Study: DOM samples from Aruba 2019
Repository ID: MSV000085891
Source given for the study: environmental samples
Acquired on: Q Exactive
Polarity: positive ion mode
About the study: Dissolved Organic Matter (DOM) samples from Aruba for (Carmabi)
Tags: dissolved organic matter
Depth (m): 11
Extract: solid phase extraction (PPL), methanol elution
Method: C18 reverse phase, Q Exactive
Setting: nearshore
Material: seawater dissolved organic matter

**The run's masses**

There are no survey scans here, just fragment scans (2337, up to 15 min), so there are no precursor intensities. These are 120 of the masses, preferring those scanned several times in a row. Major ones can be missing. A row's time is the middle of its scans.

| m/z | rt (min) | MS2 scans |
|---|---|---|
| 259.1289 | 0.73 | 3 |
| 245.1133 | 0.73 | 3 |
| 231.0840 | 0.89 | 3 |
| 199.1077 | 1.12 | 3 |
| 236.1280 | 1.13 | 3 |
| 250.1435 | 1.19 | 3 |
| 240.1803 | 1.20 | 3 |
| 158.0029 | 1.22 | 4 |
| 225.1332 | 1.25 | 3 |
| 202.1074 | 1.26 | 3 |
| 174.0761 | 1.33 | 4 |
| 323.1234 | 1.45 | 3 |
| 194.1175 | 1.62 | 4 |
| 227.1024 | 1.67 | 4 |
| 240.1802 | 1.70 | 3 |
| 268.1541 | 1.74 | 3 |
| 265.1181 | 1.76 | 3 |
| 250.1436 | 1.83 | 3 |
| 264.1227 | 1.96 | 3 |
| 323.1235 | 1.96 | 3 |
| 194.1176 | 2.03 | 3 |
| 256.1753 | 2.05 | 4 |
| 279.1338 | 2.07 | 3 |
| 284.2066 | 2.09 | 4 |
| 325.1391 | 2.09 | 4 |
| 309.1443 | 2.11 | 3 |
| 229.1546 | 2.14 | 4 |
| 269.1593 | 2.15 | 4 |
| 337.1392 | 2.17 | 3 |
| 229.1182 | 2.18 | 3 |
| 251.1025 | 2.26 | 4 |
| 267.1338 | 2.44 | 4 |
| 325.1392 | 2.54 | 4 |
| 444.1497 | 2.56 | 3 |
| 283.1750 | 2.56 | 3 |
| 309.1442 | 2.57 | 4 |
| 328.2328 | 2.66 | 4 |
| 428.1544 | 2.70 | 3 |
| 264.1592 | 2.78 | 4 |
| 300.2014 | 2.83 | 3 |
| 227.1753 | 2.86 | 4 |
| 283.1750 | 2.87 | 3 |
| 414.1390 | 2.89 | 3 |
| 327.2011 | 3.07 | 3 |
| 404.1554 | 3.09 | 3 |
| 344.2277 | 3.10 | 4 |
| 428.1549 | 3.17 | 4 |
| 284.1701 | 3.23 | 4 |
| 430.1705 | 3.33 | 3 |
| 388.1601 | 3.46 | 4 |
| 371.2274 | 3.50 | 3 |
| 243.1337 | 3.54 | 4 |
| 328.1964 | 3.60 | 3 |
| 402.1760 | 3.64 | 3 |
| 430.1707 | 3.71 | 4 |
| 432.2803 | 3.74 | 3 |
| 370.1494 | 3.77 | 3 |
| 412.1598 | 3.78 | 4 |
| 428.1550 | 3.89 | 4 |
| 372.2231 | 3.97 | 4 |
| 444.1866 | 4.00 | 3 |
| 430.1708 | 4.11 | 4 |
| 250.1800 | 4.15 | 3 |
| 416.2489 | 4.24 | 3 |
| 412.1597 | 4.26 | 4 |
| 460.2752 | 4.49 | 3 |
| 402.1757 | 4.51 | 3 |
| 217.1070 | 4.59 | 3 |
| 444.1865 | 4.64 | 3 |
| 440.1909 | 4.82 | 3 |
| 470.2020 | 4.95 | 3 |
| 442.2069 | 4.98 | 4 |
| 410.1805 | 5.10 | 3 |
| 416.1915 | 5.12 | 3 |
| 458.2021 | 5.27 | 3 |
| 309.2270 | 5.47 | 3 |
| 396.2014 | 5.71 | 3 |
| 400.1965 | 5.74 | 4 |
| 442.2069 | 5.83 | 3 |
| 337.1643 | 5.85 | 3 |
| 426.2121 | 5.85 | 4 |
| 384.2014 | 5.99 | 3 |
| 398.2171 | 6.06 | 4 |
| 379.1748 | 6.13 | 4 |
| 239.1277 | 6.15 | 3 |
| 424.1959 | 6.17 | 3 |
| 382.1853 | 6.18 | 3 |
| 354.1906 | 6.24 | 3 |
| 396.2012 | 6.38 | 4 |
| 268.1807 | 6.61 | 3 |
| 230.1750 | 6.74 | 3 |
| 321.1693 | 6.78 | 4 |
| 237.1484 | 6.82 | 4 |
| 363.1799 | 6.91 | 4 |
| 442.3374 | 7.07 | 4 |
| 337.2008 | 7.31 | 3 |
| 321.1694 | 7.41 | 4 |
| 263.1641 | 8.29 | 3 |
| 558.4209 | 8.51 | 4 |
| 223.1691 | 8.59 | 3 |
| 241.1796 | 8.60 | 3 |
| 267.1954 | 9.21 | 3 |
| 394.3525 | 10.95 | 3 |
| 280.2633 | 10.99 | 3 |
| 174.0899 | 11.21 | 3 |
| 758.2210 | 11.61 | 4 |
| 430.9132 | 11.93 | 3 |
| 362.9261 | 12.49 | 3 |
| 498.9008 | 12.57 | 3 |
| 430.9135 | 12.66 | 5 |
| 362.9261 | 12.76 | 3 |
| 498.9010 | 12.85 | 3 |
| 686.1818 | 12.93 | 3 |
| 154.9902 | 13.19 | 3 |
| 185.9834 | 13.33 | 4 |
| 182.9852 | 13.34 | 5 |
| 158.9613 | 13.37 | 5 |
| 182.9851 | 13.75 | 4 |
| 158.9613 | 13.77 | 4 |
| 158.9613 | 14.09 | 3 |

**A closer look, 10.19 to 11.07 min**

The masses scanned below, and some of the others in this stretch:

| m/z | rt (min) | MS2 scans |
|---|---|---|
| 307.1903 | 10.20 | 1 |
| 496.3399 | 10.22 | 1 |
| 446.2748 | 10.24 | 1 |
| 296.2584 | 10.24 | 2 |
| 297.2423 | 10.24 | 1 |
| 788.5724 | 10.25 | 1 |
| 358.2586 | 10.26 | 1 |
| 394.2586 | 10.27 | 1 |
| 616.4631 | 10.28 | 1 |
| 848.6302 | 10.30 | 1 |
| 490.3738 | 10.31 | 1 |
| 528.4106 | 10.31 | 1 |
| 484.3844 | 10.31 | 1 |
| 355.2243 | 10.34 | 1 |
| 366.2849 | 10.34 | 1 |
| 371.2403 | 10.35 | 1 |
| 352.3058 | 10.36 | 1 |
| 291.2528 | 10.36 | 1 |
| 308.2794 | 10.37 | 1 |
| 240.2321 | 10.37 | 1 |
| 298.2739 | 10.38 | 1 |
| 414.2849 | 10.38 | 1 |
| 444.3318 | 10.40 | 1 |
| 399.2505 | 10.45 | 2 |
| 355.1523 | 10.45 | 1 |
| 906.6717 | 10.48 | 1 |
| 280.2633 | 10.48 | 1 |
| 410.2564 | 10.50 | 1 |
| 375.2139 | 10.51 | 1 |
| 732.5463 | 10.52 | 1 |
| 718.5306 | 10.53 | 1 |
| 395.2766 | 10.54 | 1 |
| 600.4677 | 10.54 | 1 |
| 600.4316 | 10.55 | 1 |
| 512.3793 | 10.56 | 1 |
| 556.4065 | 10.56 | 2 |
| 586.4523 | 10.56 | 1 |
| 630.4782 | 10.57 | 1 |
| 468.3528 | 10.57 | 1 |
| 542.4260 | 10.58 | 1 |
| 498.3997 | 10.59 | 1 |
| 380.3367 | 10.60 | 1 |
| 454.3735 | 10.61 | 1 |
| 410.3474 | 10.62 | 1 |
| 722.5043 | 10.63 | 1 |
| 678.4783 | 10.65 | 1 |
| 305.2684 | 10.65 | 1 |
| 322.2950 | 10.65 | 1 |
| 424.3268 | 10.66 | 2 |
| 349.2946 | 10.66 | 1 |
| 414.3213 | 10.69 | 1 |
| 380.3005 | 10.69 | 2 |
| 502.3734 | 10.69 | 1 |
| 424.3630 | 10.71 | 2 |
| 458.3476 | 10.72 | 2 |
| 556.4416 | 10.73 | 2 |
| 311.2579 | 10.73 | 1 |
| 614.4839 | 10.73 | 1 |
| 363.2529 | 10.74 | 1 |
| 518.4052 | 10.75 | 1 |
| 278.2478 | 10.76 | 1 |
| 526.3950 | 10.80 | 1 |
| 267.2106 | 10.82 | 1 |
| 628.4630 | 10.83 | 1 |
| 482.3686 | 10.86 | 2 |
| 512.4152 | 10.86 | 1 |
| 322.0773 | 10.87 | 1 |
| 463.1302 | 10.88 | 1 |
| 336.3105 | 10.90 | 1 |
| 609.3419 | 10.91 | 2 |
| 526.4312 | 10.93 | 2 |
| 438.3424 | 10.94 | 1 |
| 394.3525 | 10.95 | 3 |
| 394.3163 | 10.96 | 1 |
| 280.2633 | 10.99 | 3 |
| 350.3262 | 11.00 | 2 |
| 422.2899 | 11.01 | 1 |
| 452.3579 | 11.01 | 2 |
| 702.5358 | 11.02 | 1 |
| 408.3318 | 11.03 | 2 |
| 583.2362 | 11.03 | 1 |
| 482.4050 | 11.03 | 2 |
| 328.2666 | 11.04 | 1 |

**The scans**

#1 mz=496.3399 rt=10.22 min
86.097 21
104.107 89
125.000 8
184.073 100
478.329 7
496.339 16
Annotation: lysophosphatidylcholine; LPC 16:0; C24H50NO7P; [M+H]+.
Fragment ions:
  m/z 86.097 C5H12N+
  m/z 104.107 C5H14NO+
  m/z 125.000 C2H6O4P+
  m/z 184.073 C5H15NO4P+
  m/z 478.329 C24H49NO6P+ loss of H2O
  m/z 496.339 C24H51NO7P+ precursor

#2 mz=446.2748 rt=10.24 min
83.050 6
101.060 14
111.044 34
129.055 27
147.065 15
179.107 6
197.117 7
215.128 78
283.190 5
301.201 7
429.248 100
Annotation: Ion formula C22H40NO8+; adduct and structure open.
Fragment ions:
  m/z 83.050 C5H7O+
  m/z 101.060 C5H9O2+
  m/z 111.044 C6H7O2+
  m/z 129.055 C6H9O3+
  m/z 147.065 C6H11O4+
  m/z 179.107 C11H15O2+
  m/z 197.117 C11H17O3+
  m/z 215.128 C11H19O4+
  m/z 283.190 C16H27O4+
  m/z 301.201 C16H29O5+
  m/z 429.248 C22H37O8+ loss of NH3

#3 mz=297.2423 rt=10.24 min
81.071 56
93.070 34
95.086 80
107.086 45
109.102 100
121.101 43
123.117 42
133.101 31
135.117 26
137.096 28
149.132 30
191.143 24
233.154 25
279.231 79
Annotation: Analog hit: 8-hydroxy-8-(3-octyloxiran-2-yl)octanoic acid | CCCCCCCCC1OC1C(O)CCCCCCC(=O)O | [M+H]+ | delta -18.0106 | -H2O. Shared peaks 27, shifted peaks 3. Ion formula C18H33O3+. The formula is firmer than the structure.
Fragment ions:
  m/z 81.071 C6H9+
  m/z 93.070 C7H9+
  m/z 95.086 C7H11+
  m/z 107.086 C8H11+
  m/z 109.102 C8H13+
  m/z 121.101 C9H13+
  m/z 123.117 C9H15+
  m/z 135.117 C10H15+
  m/z 137.096 C9H13O+
  m/z 149.132 C11H17+
  m/z 279.231 C18H31O2+ loss of H2O

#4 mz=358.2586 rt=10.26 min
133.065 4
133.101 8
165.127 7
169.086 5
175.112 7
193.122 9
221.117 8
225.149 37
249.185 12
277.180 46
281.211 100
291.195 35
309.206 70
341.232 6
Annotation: Ion formula C19H36NO5+; adduct and structure open.
Fragment ions:
  m/z 133.065 C9H9O+
  m/z 133.101 C10H13+
  m/z 165.127 C11H17O+
  m/z 169.086 C9H13O3+
  m/z 175.112 C12H15O+
  m/z 193.122 C12H17O2+
  m/z 225.149 C13H21O3+
  m/z 249.185 C16H25O2+
  m/z 277.180 C17H25O3+
  m/z 281.211 C17H29O3+ loss of C2H7NO2
  m/z 291.195 C18H27O3+
  m/z 309.206 C18H29O4+
  m/z 341.232 C19H33O5+ loss of NH3

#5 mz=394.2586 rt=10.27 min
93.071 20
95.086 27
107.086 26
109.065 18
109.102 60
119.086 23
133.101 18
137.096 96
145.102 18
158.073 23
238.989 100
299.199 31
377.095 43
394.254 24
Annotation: C22H36NO5+; most likely C22H32O5 as [M+NH4]+. No structure assigned.
Fragment ions:
  m/z 93.071 C7H9+
  m/z 95.086 C7H11+
  m/z 107.086 C8H11+
  m/z 109.065 C7H9O+
  m/z 109.102 C8H13+
  m/z 119.086 C9H11+
  m/z 133.101 C10H13+
  m/z 137.096 C9H13O+
  m/z 145.102 C11H13+
  m/z 158.073 C11H10O+•

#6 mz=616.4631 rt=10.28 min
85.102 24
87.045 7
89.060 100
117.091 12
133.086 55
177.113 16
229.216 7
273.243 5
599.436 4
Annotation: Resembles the [M+NH4]+ spectrum of Polidocanol (CCCCCCCCCCCCOCCOCCOCCOCCOCCOCCOCCOCCOCCO, m/z 600.4681); the precursor differs by +O. 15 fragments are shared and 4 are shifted. Formula C30H62O11, [M+NH4]+. Reads as an extra oxygen (hydroxylated or oxidized form). The scaffold is a hypothesis.
Fragment ions:
  m/z 85.102 C6H13+
  m/z 87.045 C4H7O2+
  m/z 89.060 C4H9O2+
  m/z 117.091 C6H13O2+
  m/z 133.086 C6H13O3+
  m/z 177.113 C8H17O4+
  m/z 229.216 C14H29O2+
  m/z 273.243 C16H33O3+
  m/z 599.436 C30H63O11+ loss of NH3

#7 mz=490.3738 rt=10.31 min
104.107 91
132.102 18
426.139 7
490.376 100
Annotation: Likely LDGCC 16:0, CCCCCCCCCCCCCCCC(=O)OCC(O)COC(OCC[N+](C)(C)C)C(=O)[O-] or a close isomer (C26H51NO7, [M+H]+).
Fragment ions:
  m/z 104.107 C5H14NO+
  m/z 132.102 C6H14NO2+
  m/z 490.376 C26H52NO7+ precursor

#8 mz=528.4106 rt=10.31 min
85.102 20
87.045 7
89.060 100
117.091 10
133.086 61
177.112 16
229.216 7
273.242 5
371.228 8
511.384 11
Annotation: C26H58NO9+; most likely C26H54O9 as [M+NH4]+. No structure assigned. Likely class: Organooxygen compounds.
Candidates for C26H54O9 [M+NH4]+, with the chance of each:
  CCCCCCCCCCOCCOCCOCCOCCOCCOCCOCCOCCO 0.46
  CC(C)CCCCCCCOCCOCCOCCOCCOCCOCCOCCOCCO 0.05
  not listed 0.49
Fragment ions:
  m/z 85.102 C6H13+
  m/z 87.045 C4H7O2+
  m/z 89.060 C4H9O2+
  m/z 117.091 C6H13O2+
  m/z 133.086 C6H13O3+
  m/z 177.112 C8H17O4+
  m/z 229.216 C14H29O2+
  m/z 273.242 C16H33O3+
  m/z 371.228 C16H35O9+
  m/z 511.384 C26H55O9+ loss of NH3

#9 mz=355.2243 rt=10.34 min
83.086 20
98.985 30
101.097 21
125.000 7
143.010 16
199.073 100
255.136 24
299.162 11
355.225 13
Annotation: C16H36O6P+; most likely C16H35O6P as [M+H]+. No structure assigned. Likely class: Organic phosphoric acids and derivatives.
Candidates for C16H35O6P [M+H]+, with the chance of each:
  CCCCOCCOP(=O)(OCCCC)OCCOCCCC (in silico) 0.22
  not listed 0.78
Fragment ions:
  m/z 83.086 C6H11+
  m/z 98.985 H4O4P+
  m/z 101.097 C6H13O+
  m/z 125.000 C2H6O4P+
  m/z 143.010 C2H8O5P+
  m/z 199.073 C6H16O5P+
  m/z 255.136 C10H24O5P+
  m/z 299.162 C12H28O6P+ loss of C4H8
  m/z 355.225 C16H36O6P+ precursor

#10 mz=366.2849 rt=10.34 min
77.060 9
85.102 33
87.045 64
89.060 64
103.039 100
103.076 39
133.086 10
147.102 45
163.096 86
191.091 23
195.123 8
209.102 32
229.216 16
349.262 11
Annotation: C18H40NO6+; most likely C18H36O6 as [M+NH4]+. No structure assigned. Likely class: Carboxylic acids and derivatives.
Candidates for C18H36O6 [M+NH4]+, with the chance of each:
  2-[2-[2-(2-decoxyethoxy)ethoxy]ethoxy]acetic acid, CCCCCCCCCCOCCOCCOCCOCC(=O)O 0.44
  not listed 0.56
Fragment ions:
  m/z 77.060 C3H9O2+
  m/z 85.102 C6H13+
  m/z 87.045 C4H7O2+
  m/z 89.060 C4H9O2+
  m/z 103.039 C4H7O3+
  m/z 103.076 C5H11O2+
  m/z 133.086 C6H13O3+
  m/z 147.102 C7H15O3+
  m/z 163.096 C7H15O4+
  m/z 191.091 C8H15O5+
  m/z 195.123 C8H19O5+
  m/z 209.102 C8H17O6+
  m/z 229.216 C14H29O2+

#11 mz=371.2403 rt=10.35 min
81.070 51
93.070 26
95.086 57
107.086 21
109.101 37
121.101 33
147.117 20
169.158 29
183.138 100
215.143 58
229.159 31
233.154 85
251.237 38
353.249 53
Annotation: Elutes with scan 10, and together they fit one molecule, C18H36O6, as [M+NH4]+ there and [M+Na]+ here. The ion is then C18H36NaO6+.
Fragment ions:
  m/z 81.070 C6H9+
  m/z 93.070 C7H9+
  m/z 95.086 C7H11+
  m/z 107.086 C8H11+
  m/z 109.101 C8H13+
  m/z 121.101 C9H13+
  m/z 147.117 C11H15+
  m/z 169.158 C11H21O+
  m/z 183.138 C11H19O2+
  m/z 215.143 C15H19O+
  m/z 229.159 C16H21O+
  m/z 233.154 C15H21O2+
  m/z 251.237 C17H31O+

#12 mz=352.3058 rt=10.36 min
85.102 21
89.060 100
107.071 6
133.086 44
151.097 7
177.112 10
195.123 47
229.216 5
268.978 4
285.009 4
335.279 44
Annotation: C18H42NO5+; most likely C18H38O5 as [M+NH4]+. No structure assigned. Likely class: Organooxygen compounds.
Candidates for C18H38O5 [M+NH4]+, with the chance of each:
  2-[2-[2-(2-decoxyethoxy)ethoxy]ethoxy]ethanol, CCCCCCCCCCOCCOCCOCCOCCO 0.37
  2-[2-[2-[2-(8-methylnonoxy)ethoxy]ethoxy]ethoxy]ethanol, CC(C)CCCCCCCOCCOCCOCCOCCO 0.05
  not listed 0.58
Fragment ions:
  m/z 85.102 C6H13+
  m/z 107.071 C4H11O3+
  m/z 151.097 C6H15O4+
  m/z 195.123 C8H19O5+
  m/z 335.279 C18H39O5+ loss of NH3

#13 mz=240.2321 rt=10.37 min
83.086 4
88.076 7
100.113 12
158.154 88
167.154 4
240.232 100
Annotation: Ion formula C15H30NO+; adduct and structure open.
Fragment ions:
  m/z 83.086 C6H11+
  m/z 88.076 C4H10NO+
  m/z 100.113 C6H14N+
  m/z 158.154 C9H20NO+ loss of C6H10
  m/z 240.232 C15H30NO+ precursor

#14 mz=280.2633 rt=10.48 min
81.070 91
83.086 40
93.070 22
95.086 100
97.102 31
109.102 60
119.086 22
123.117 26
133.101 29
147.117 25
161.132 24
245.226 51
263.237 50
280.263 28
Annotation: Likely the lipid FA 18:2 amide (C18H33NO, [M+H]+).
Fragment ions:
  m/z 81.070 C6H9+
  m/z 83.086 C6H11+
  m/z 93.070 C7H9+
  m/z 95.086 C7H11+
  m/z 97.102 C7H13+
  m/z 109.102 C8H13+
  m/z 119.086 C9H11+
  m/z 123.117 C9H15+
  m/z 133.101 C10H13+
  m/z 147.117 C11H15+
  m/z 245.226 C18H29+ loss of H2O + NH3
  m/z 263.237 C18H31O+ loss of NH3
  m/z 280.263 C18H34NO+ precursor

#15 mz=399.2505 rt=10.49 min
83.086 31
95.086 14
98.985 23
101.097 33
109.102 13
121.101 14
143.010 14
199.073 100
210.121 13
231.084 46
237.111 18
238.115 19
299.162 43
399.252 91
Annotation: Tentatively Tri(butoxyethyl)phosphate, CCCCOCCOP(=O)(OCCOCCCC)OCCOCCCC (C18H39O7P, [M+H]+).
Candidates for C18H39O7P [M+H]+, with the chance of each:
  Tri(butoxyethyl)phosphate, CCCCOCCOP(=O)(OCCOCCCC)OCCOCCCC 0.67
  tris[1-(2-methylpropoxy)ethyl] phosphate, CC(C)COC(C)OP(=O)(OC(C)OCC(C)C)OC(C)OCC(C)C 0.09
  not listed 0.24
Fragment ions:
  m/z 83.086 C6H11+
  m/z 95.086 C7H11+
  m/z 98.985 H4O4P+
  m/z 101.097 C6H13O+
  m/z 109.102 C8H13+
  m/z 121.101 C9H13+
  m/z 143.010 C2H8O5P+
  m/z 199.073 C6H16O5P+
  m/z 299.162 C12H28O6P+
  m/z 399.252 C18H40O7P+ precursor

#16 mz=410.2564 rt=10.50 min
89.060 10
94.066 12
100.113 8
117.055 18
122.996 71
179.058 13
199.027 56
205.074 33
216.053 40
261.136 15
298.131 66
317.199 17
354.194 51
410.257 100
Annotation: Best ion formula, uncertain: C21H37N3O3P+.
Fragment ions:
  m/z 94.066 C6H8N+
  m/z 100.113 C6H14N+
  m/z 179.058 C5H12N2O3P+
  m/z 199.027 C7H8N2O3P+
  m/z 205.074 C7H14N2O3P+
  m/z 216.053 C7H11N3O3P+
  m/z 261.136 C11H22N2O3P+
  m/z 298.131 C13H21N3O3P+
  m/z 317.199 C15H30N2O3P+ loss of C6H7N
  m/z 354.194 C17H29N3O3P+ loss of C4H8
  m/z 410.257 C21H37N3O3P+ precursor

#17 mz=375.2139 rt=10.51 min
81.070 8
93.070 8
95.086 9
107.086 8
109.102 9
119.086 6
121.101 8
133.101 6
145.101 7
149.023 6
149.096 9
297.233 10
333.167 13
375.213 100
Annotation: C20H32NaO5+; most likely C20H32O5 as [M+Na]+. No structure assigned.
Fragment ions:
  m/z 81.070 C6H9+
  m/z 93.070 C7H9+
  m/z 95.086 C7H11+
  m/z 107.086 C8H11+
  m/z 109.102 C8H13+
  m/z 119.086 C9H11+
  m/z 121.101 C9H13+
  m/z 133.101 C10H13+
  m/z 145.101 C11H13+
  m/z 149.023 C8H5O3+
  m/z 149.096 C10H13O+
  m/z 333.167 C17H26NaO5+ loss of C3H6
  m/z 375.213 C20H32NaO5+ precursor

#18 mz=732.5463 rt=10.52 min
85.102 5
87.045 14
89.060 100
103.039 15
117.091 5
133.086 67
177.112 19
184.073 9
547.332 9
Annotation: Tentatively CCCCCCCCCCCCOCCOCCOCCOCCOCCOCCOCCOCCOCCOCCOCCOCCO or a related isomer (C36H74O13, [M+NH4]+). Likely class: Organooxygen compounds.
Fragment ions:
  m/z 85.102 C6H13+
  m/z 87.045 C4H7O2+
  m/z 89.060 C4H9O2+
  m/z 103.039 C4H7O3+
  m/z 117.091 C6H13O2+
  m/z 133.086 C6H13O3+
  m/z 177.112 C8H17O4+
  m/z 547.332 C24H51O13+

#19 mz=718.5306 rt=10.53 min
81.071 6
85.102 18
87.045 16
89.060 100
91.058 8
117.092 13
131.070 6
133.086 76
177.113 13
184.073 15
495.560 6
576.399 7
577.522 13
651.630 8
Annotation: Tentatively CCCCCCCCCCCOCCOCCOCCOCCOCCOCCOCCOCCOCCOCCOCCOCCO or a related isomer (C35H72O13, [M+NH4]+). Likely class: Organooxygen compounds.
Fragment ions:
  m/z 81.071 C6H9+
  m/z 85.102 C6H13+
  m/z 87.045 C4H7O2+
  m/z 89.060 C4H9O2+
  m/z 117.092 C6H13O2+
  m/z 131.070 C6H11O3+
  m/z 133.086 C6H13O3+
  m/z 177.113 C8H17O4+

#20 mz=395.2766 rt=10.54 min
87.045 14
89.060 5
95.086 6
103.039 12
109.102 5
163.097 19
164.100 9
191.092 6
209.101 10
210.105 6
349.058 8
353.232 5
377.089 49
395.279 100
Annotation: Best ion formula, uncertain: C21H40NaO5+. Another ion of the same compound would help confirm this.

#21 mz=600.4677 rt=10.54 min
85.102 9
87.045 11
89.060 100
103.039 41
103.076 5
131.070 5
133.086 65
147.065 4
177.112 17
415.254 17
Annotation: Likely Polidocanol, CCCCCCCCCCCCOCCOCCOCCOCCOCCOCCOCCOCCOCCO or a close isomer (C30H62O10, [M+NH4]+). Likely class: Organooxygen compounds.
Fragment ions:
  m/z 85.102 C6H13+
  m/z 87.045 C4H7O2+
  m/z 89.060 C4H9O2+
  m/z 103.039 C4H7O3+
  m/z 103.076 C5H11O2+
  m/z 131.070 C6H11O3+
  m/z 133.086 C6H13O3+
  m/z 147.065 C6H11O4+
  m/z 177.112 C8H17O4+
  m/z 415.254 C18H39O10+

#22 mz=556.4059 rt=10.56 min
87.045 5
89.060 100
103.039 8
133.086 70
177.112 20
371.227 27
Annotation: C27H58NO10+; most likely C27H54O10 as [M+NH4]+. No structure assigned. Likely class: Carboxylic acids and derivatives.
Candidates for C27H54O10 [M+NH4]+, with the chance of each:
  CCCCCCCCCCCOCCOCCOCCOCCOCCOCCOCCOCC(=O)O 0.45
  not listed 0.55
Fragment ions:
  m/z 87.045 C4H7O2+
  m/z 89.060 C4H9O2+
  m/z 103.039 C4H7O3+
  m/z 133.086 C6H13O3+
  m/z 177.112 C8H17O4+
  m/z 371.227 C16H35O9+

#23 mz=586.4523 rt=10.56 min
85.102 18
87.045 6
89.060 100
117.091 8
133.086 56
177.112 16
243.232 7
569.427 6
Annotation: Tentatively CCCCCCCCCCCOCCOCCOCCOCCOCCOCCOCCOCCOCCO or a related isomer (C29H60O10, [M+NH4]+). Likely class: Organooxygen compounds.
Fragment ions:
  m/z 85.102 C6H13+
  m/z 87.045 C4H7O2+
  m/z 89.060 C4H9O2+
  m/z 117.091 C6H13O2+
  m/z 133.086 C6H13O3+
  m/z 177.112 C8H17O4+
  m/z 243.232 C15H31O2+
  m/z 569.427 C29H61O10+ loss of NH3

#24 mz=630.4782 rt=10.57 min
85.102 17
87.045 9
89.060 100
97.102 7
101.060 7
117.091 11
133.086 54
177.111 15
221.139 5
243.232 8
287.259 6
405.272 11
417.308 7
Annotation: Tentatively CCCCCCCCCCCOCCOCCOCCOCCOCCOCCOCCOCCOCCOCCO or a related isomer (C31H64O11, [M+NH4]+). Likely class: Organooxygen compounds.
Fragment ions:
  m/z 85.102 C6H13+
  m/z 87.045 C4H7O2+
  m/z 89.060 C4H9O2+
  m/z 97.102 C7H13+
  m/z 101.060 C5H9O2+
  m/z 117.091 C6H13O2+
  m/z 133.086 C6H13O3+
  m/z 221.139 C10H21O5+
  m/z 243.232 C15H31O2+
  m/z 287.259 C17H35O3+

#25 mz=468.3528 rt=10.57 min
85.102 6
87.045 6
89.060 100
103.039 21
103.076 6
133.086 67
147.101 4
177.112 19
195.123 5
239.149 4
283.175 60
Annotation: C23H50NO8+; most likely C23H46O8 as [M+NH4]+. No structure assigned.
Candidates for C23H46O8 [M+NH4]+, with the chance of each:
  CCCCCCCCCCOCCOCCOCCOCCOCCOCC(=O)OC 0.16
  not listed 0.84
Fragment ions:
  m/z 85.102 C6H13+
  m/z 87.045 C4H7O2+
  m/z 89.060 C4H9O2+
  m/z 103.039 C4H7O3+
  m/z 103.076 C5H11O2+
  m/z 133.086 C6H13O3+
  m/z 147.101 C7H15O3+
  m/z 177.112 C8H17O4+
  m/z 195.123 C8H19O5+
  m/z 239.149 C10H23O6+
  m/z 283.175 C12H27O7+

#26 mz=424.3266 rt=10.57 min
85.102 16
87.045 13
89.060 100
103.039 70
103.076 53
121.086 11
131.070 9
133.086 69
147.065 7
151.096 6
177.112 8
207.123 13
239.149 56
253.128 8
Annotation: Tentatively CCCCCCCCCCCOCCOCCOCCOCCOCC(=O)O or a related isomer (C21H42O7, [M+NH4]+). Likely class: Carboxylic acids and derivatives.
Candidates for C21H42O7 [M+NH4]+, with the chance of each:
  CCCCCCCCCCCOCCOCCOCCOCCOCC(=O)O 0.34
  CCCCCCCCCCCOC(=O)COCCOCCOCCOCCO (in silico) 0.03
  not listed 0.63
Fragment ions:
  m/z 85.102 C6H13+
  m/z 87.045 C4H7O2+
  m/z 89.060 C4H9O2+
  m/z 103.039 C4H7O3+
  m/z 103.076 C5H11O2+
  m/z 121.086 C5H13O3+
  m/z 131.070 C6H11O3+
  m/z 133.086 C6H13O3+
  m/z 147.065 C6H11O4+
  m/z 151.096 C6H15O4+
  m/z 177.112 C8H17O4+
  m/z 207.123 C9H19O5+
  m/z 239.149 C10H23O6+
  m/z 253.128 C10H21O7+

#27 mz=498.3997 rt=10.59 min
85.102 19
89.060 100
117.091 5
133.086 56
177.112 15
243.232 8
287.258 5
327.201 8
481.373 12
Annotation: Tentatively CCCCCCCCCCCOCCOCCOCCOCCOCCOCCOCCO or a related isomer (C25H52O8, [M+NH4]+). Likely class: Organooxygen compounds.
Fragment ions:
  m/z 85.102 C6H13+
  m/z 89.060 C4H9O2+
  m/z 117.091 C6H13O2+
  m/z 133.086 C6H13O3+
  m/z 177.112 C8H17O4+
  m/z 243.232 C15H31O2+
  m/z 327.201 C14H31O8+
  m/z 481.373 C25H53O8+ loss of NH3

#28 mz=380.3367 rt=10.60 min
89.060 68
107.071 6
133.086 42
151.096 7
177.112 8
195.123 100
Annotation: Tentatively 3,6,9,12-Tetraoxatetracosan-1-ol, CCCCCCCCCCCCOCCOCCOCCOCCO or a related isomer (C20H42O5, [M+NH4]+). Likely class: Organooxygen compounds.
Fragment ions:
  m/z 107.071 C4H11O3+
  m/z 151.096 C6H15O4+
  m/z 195.123 C8H19O5+

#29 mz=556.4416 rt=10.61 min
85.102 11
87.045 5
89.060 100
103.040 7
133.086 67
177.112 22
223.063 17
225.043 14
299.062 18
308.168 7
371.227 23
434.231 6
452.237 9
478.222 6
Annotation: C28H62NO9+; most likely C28H58O9 as [M+NH4]+. No structure assigned. Likely class: Organooxygen compounds.
Candidates for C28H58O9 [M+NH4]+, with the chance of each:
  Octaethylene glycol monododecyl ether, CCCCCCCCCCCCOCCOCCOCCOCCOCCOCCOCCOCCO 0.49
  not listed 0.51
Fragment ions:
  m/z 85.102 C6H13+
  m/z 87.045 C4H7O2+
  m/z 89.060 C4H9O2+
  m/z 103.040 C4H7O3+
  m/z 133.086 C6H13O3+
  m/z 177.112 C8H17O4+
  m/z 371.227 C16H35O9+

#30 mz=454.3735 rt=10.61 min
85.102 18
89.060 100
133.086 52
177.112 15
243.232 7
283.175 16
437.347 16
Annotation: Tentatively CCCCCCCCCCCOCCOCCOCCOCCOCCOCCO or a related isomer (C23H48O7, [M+NH4]+). Likely class: Organooxygen compounds.
Fragment ions:
  m/z 85.102 C6H13+
  m/z 89.060 C4H9O2+
  m/z 133.086 C6H13O3+
  m/z 177.112 C8H17O4+
  m/z 243.232 C15H31O2+
  m/z 283.175 C12H27O7+
  m/z 437.347 C23H49O7+ loss of NH3

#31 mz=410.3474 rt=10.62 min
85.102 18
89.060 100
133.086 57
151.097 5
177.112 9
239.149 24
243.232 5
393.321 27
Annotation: Tentatively 2-[2-[2-[2-(2-undecoxyethoxy)ethoxy]ethoxy]ethoxy]ethanol, CCCCCCCCCCCOCCOCCOCCOCCOCCO or a related isomer (C21H44O6, [M+NH4]+). Likely class: Organooxygen compounds.
Fragment ions:
  m/z 85.102 C6H13+
  m/z 151.097 C6H15O4+
  m/z 239.149 C10H23O6+
  m/z 393.321 C21H45O6+ loss of NH3

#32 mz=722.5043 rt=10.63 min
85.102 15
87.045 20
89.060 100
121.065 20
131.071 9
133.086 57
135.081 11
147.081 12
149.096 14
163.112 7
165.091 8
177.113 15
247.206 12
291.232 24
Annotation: Tentatively CCCCCCCCCc1ccc(OCCOCCOCCOCCOCCOCCOCCOCCOCCOCCOCCO)cc1 or a related isomer (C37H68O12, [M+NH4]+). Likely class: Phenol ethers.
Candidates for C37H68O12 [M+NH4]+, with the chance of each:
  CCCCCCCCCc1ccc(OCCOCCOCCOCCOCCOCCOCCOCCOCCOCCOCCO)cc1 0.37
  CCCCCCC(C)(C)c1ccc(OCCOCCOCCOCCOCCOCCOCCOCCOCCOCCOCCO)cc1 0.11
  CCC(C)CCC(CC)c1ccc(OCCOCCOCCOCCOCCOCCOCCOCCOCCOCCOCCO)cc1 0.06
  not listed 0.46
Fragment ions:
  m/z 85.102 C6H13+
  m/z 87.045 C4H7O2+
  m/z 89.060 C4H9O2+
  m/z 121.065 C8H9O+
  m/z 131.071 C6H11O3+
  m/z 133.086 C6H13O3+
  m/z 135.081 C9H11O+
  m/z 147.081 C10H11O+
  m/z 149.096 C10H13O+
  m/z 163.112 C11H15O+
  m/z 165.091 C10H13O2+
  m/z 177.113 C8H17O4+
  m/z 247.206 C17H27O+
  m/z 291.232 C19H31O2+

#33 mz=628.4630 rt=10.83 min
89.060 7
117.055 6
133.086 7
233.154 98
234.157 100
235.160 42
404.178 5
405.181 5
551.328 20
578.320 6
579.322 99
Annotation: Best ion formula, uncertain: C31H66NO11+. The call may need more than this one scan. Much of the strong signal is not assigned to this ion.

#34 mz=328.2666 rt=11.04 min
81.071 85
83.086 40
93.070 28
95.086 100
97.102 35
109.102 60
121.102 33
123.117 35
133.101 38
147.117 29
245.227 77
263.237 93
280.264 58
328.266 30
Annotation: Mass differences fit CH4S to 280.264. By mass alone: 123.117 C9H15+, 121.102 C9H13+, 109.102 C8H13+, 97.102 C7H13+, 95.086 C7H11+, 93.070 C7H9+. Formula: undetermined. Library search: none.

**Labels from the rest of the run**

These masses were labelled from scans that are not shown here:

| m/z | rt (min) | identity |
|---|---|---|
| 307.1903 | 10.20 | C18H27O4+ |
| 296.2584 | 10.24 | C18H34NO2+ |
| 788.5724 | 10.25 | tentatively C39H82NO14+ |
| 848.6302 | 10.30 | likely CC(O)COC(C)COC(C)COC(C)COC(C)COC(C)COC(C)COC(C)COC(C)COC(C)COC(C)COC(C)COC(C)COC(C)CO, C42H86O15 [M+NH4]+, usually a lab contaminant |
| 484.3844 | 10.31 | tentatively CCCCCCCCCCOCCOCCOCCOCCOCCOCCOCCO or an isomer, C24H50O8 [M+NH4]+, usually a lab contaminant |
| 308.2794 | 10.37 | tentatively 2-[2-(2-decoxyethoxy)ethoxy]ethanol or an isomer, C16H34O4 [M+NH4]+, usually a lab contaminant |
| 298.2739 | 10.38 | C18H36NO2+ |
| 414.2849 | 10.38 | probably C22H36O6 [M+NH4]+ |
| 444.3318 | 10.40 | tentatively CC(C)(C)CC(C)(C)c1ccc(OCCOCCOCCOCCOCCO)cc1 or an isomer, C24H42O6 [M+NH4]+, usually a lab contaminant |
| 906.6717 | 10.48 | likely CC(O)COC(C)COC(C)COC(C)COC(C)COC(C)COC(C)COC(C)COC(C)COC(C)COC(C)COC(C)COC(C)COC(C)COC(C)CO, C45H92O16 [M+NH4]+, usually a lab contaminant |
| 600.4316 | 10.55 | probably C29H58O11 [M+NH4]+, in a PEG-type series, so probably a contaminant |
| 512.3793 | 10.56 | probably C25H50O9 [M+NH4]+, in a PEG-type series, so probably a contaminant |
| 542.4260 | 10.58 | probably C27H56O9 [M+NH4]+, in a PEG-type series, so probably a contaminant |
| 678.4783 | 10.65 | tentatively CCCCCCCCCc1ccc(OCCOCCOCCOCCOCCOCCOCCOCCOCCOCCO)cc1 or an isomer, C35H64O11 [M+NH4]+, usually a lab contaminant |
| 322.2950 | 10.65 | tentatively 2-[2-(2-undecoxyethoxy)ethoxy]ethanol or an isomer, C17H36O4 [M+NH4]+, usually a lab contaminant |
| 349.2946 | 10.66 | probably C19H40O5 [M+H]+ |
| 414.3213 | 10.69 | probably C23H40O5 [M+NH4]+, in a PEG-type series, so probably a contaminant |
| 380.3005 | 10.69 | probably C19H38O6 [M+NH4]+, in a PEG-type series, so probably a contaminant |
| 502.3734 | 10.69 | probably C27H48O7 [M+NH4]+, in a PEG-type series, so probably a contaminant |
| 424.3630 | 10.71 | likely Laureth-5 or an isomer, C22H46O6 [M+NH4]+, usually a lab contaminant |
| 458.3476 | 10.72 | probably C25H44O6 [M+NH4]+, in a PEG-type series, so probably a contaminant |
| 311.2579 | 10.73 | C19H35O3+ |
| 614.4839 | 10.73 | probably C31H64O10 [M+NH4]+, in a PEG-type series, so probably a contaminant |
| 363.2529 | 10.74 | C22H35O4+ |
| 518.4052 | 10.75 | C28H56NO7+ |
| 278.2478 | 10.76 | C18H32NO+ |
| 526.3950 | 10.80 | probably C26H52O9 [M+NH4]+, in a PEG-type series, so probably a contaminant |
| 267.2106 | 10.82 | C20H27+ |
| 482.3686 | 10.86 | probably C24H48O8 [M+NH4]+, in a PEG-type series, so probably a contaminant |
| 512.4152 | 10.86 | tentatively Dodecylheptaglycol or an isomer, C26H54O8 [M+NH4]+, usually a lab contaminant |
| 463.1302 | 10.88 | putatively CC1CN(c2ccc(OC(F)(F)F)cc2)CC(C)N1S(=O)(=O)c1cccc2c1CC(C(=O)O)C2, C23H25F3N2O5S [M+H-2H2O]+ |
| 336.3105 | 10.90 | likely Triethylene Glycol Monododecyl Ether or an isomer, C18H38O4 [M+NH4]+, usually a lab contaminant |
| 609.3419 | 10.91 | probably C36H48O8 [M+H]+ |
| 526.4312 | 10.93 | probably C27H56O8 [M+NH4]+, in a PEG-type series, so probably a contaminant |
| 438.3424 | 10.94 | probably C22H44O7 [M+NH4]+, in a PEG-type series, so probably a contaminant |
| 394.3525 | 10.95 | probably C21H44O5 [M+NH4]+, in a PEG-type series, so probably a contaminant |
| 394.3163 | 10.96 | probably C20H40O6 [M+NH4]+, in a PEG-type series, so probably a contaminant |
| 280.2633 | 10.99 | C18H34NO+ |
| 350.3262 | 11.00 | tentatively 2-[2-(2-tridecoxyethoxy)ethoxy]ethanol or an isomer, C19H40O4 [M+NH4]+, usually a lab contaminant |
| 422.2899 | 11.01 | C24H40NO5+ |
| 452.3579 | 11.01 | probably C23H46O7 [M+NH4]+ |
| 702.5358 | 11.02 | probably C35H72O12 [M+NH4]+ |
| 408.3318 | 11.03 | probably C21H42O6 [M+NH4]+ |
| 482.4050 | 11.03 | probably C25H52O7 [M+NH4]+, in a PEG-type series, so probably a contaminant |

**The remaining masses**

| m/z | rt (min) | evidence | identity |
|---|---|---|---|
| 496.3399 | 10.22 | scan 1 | LPC 16:0, C24H50NO7P [M+H]+ |
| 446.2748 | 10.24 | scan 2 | C22H40NO8+ |
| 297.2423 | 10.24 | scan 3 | C18H33O3+ |
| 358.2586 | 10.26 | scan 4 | C19H36NO5+ |
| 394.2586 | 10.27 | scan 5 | probably C22H32O5 [M+NH4]+ |
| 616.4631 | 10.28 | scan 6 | probably C30H62O11 [M+NH4]+, in a PEG-type series, so probably a contaminant |
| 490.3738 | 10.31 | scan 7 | likely LDGCC 16:0 or an isomer, C26H51NO7 [M+H]+ |
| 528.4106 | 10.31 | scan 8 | probably C26H54O9 [M+NH4]+, in a PEG-type series, so probably a contaminant |
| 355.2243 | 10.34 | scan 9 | probably C16H35O6P [M+H]+ |
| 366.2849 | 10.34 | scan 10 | probably C18H36O6 [M+NH4]+ |
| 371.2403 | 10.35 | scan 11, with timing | probably [M+Na]+ of the molecule that gives 366.2849 (C18H36O6) |
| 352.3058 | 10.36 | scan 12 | probably C18H38O5 [M+NH4]+, in a PEG-type series, so probably a contaminant |
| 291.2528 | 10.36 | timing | probably [M+H]+ of the molecule that gives 308.2794 (tentatively 2-[2-(2-decoxyethoxy)ethoxy]ethanol or an isomer), usually a lab contaminant |
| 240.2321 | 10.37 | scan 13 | C15H30NO+ |
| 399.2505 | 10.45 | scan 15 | tentatively Tri(butoxyethyl)phosphate, C18H39O7P [M+H]+, usually a lab contaminant |
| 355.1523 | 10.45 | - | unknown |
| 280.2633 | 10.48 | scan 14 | likely FA 18:2 amide, C18H33NO [M+H]+ |
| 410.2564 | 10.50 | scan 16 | tentatively C21H37N3O3P+ |
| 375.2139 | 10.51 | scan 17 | probably C20H32O5 [M+Na]+ |
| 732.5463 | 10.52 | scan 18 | tentatively CCCCCCCCCCCCOCCOCCOCCOCCOCCOCCOCCOCCOCCOCCOCCOCCO or an isomer, C36H74O13 [M+NH4]+, usually a lab contaminant |
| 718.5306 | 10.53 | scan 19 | tentatively CCCCCCCCCCCOCCOCCOCCOCCOCCOCCOCCOCCOCCOCCOCCOCCO or an isomer, C35H72O13 [M+NH4]+, usually a lab contaminant |
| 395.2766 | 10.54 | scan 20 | tentatively C21H40NaO5+ |
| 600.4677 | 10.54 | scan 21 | likely Polidocanol or an isomer, C30H62O10 [M+NH4]+, usually a lab contaminant |
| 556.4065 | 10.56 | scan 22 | probably C27H54O10 [M+NH4]+, in a PEG-type series, so probably a contaminant |
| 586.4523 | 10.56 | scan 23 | tentatively CCCCCCCCCCCOCCOCCOCCOCCOCCOCCOCCOCCOCCO or an isomer, C29H60O10 [M+NH4]+, usually a lab contaminant |
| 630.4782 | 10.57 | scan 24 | tentatively CCCCCCCCCCCOCCOCCOCCOCCOCCOCCOCCOCCOCCOCCO or an isomer, C31H64O11 [M+NH4]+, usually a lab contaminant |
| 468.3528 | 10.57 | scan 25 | probably C23H46O8 [M+NH4]+, in a PEG-type series, so probably a contaminant |
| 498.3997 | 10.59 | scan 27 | tentatively CCCCCCCCCCCOCCOCCOCCOCCOCCOCCOCCO or an isomer, C25H52O8 [M+NH4]+, usually a lab contaminant |
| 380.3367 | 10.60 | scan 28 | tentatively 3,6,9,12-Tetraoxatetracosan-1-ol or an isomer, C20H42O5 [M+NH4]+, usually a lab contaminant |
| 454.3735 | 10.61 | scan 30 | tentatively CCCCCCCCCCCOCCOCCOCCOCCOCCOCCO or an isomer, C23H48O7 [M+NH4]+, usually a lab contaminant |
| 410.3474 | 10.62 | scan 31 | tentatively 2-[2-[2-[2-(2-undecoxyethoxy)ethoxy]ethoxy]ethoxy]ethanol or an isomer, C21H44O6 [M+NH4]+, usually a lab contaminant |
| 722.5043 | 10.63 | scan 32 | tentatively CCCCCCCCCc1ccc(OCCOCCOCCOCCOCCOCCOCCOCCOCCOCCOCCO)cc1 or an isomer, C37H68O12 [M+NH4]+, usually a lab contaminant |
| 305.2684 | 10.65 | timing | probably [M+H]+ of the molecule that gives 322.2950 (tentatively 2-[2-(2-undecoxyethoxy)ethoxy]ethanol or an isomer), usually a lab contaminant |
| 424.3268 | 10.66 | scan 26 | tentatively CCCCCCCCCCCOCCOCCOCCOCCOCC(=O)O or an isomer, C21H42O7 [M+NH4]+, usually a lab contaminant |
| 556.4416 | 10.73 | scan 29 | probably C28H58O9 [M+NH4]+, in a PEG-type series, so probably a contaminant |
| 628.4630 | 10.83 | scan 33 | tentatively C31H66NO11+ (the spectrum may be mixed) |
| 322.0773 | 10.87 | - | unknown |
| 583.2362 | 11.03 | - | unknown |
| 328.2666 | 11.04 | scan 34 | unknown |

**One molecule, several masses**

- At 10.34 min, 2 masses probably come from one molecule, C18H36O6: 366.2849 [M+NH4]+ and 371.2403 [M+Na]+.
- At 10.37 min, 2 masses probably come from one molecule, tentatively 2-[2-(2-decoxyethoxy)ethoxy]ethanol or an isomer (C16H34O4), usually a lab contaminant: 308.2794 [M+NH4]+ and 291.2528 [M+H]+.
- At 10.65 min, 2 masses probably come from one molecule, tentatively 2-[2-(2-undecoxyethoxy)ethoxy]ethanol or an isomer (C17H36O4), usually a lab contaminant: 322.2950 [M+NH4]+ and 305.2684 [M+H]+.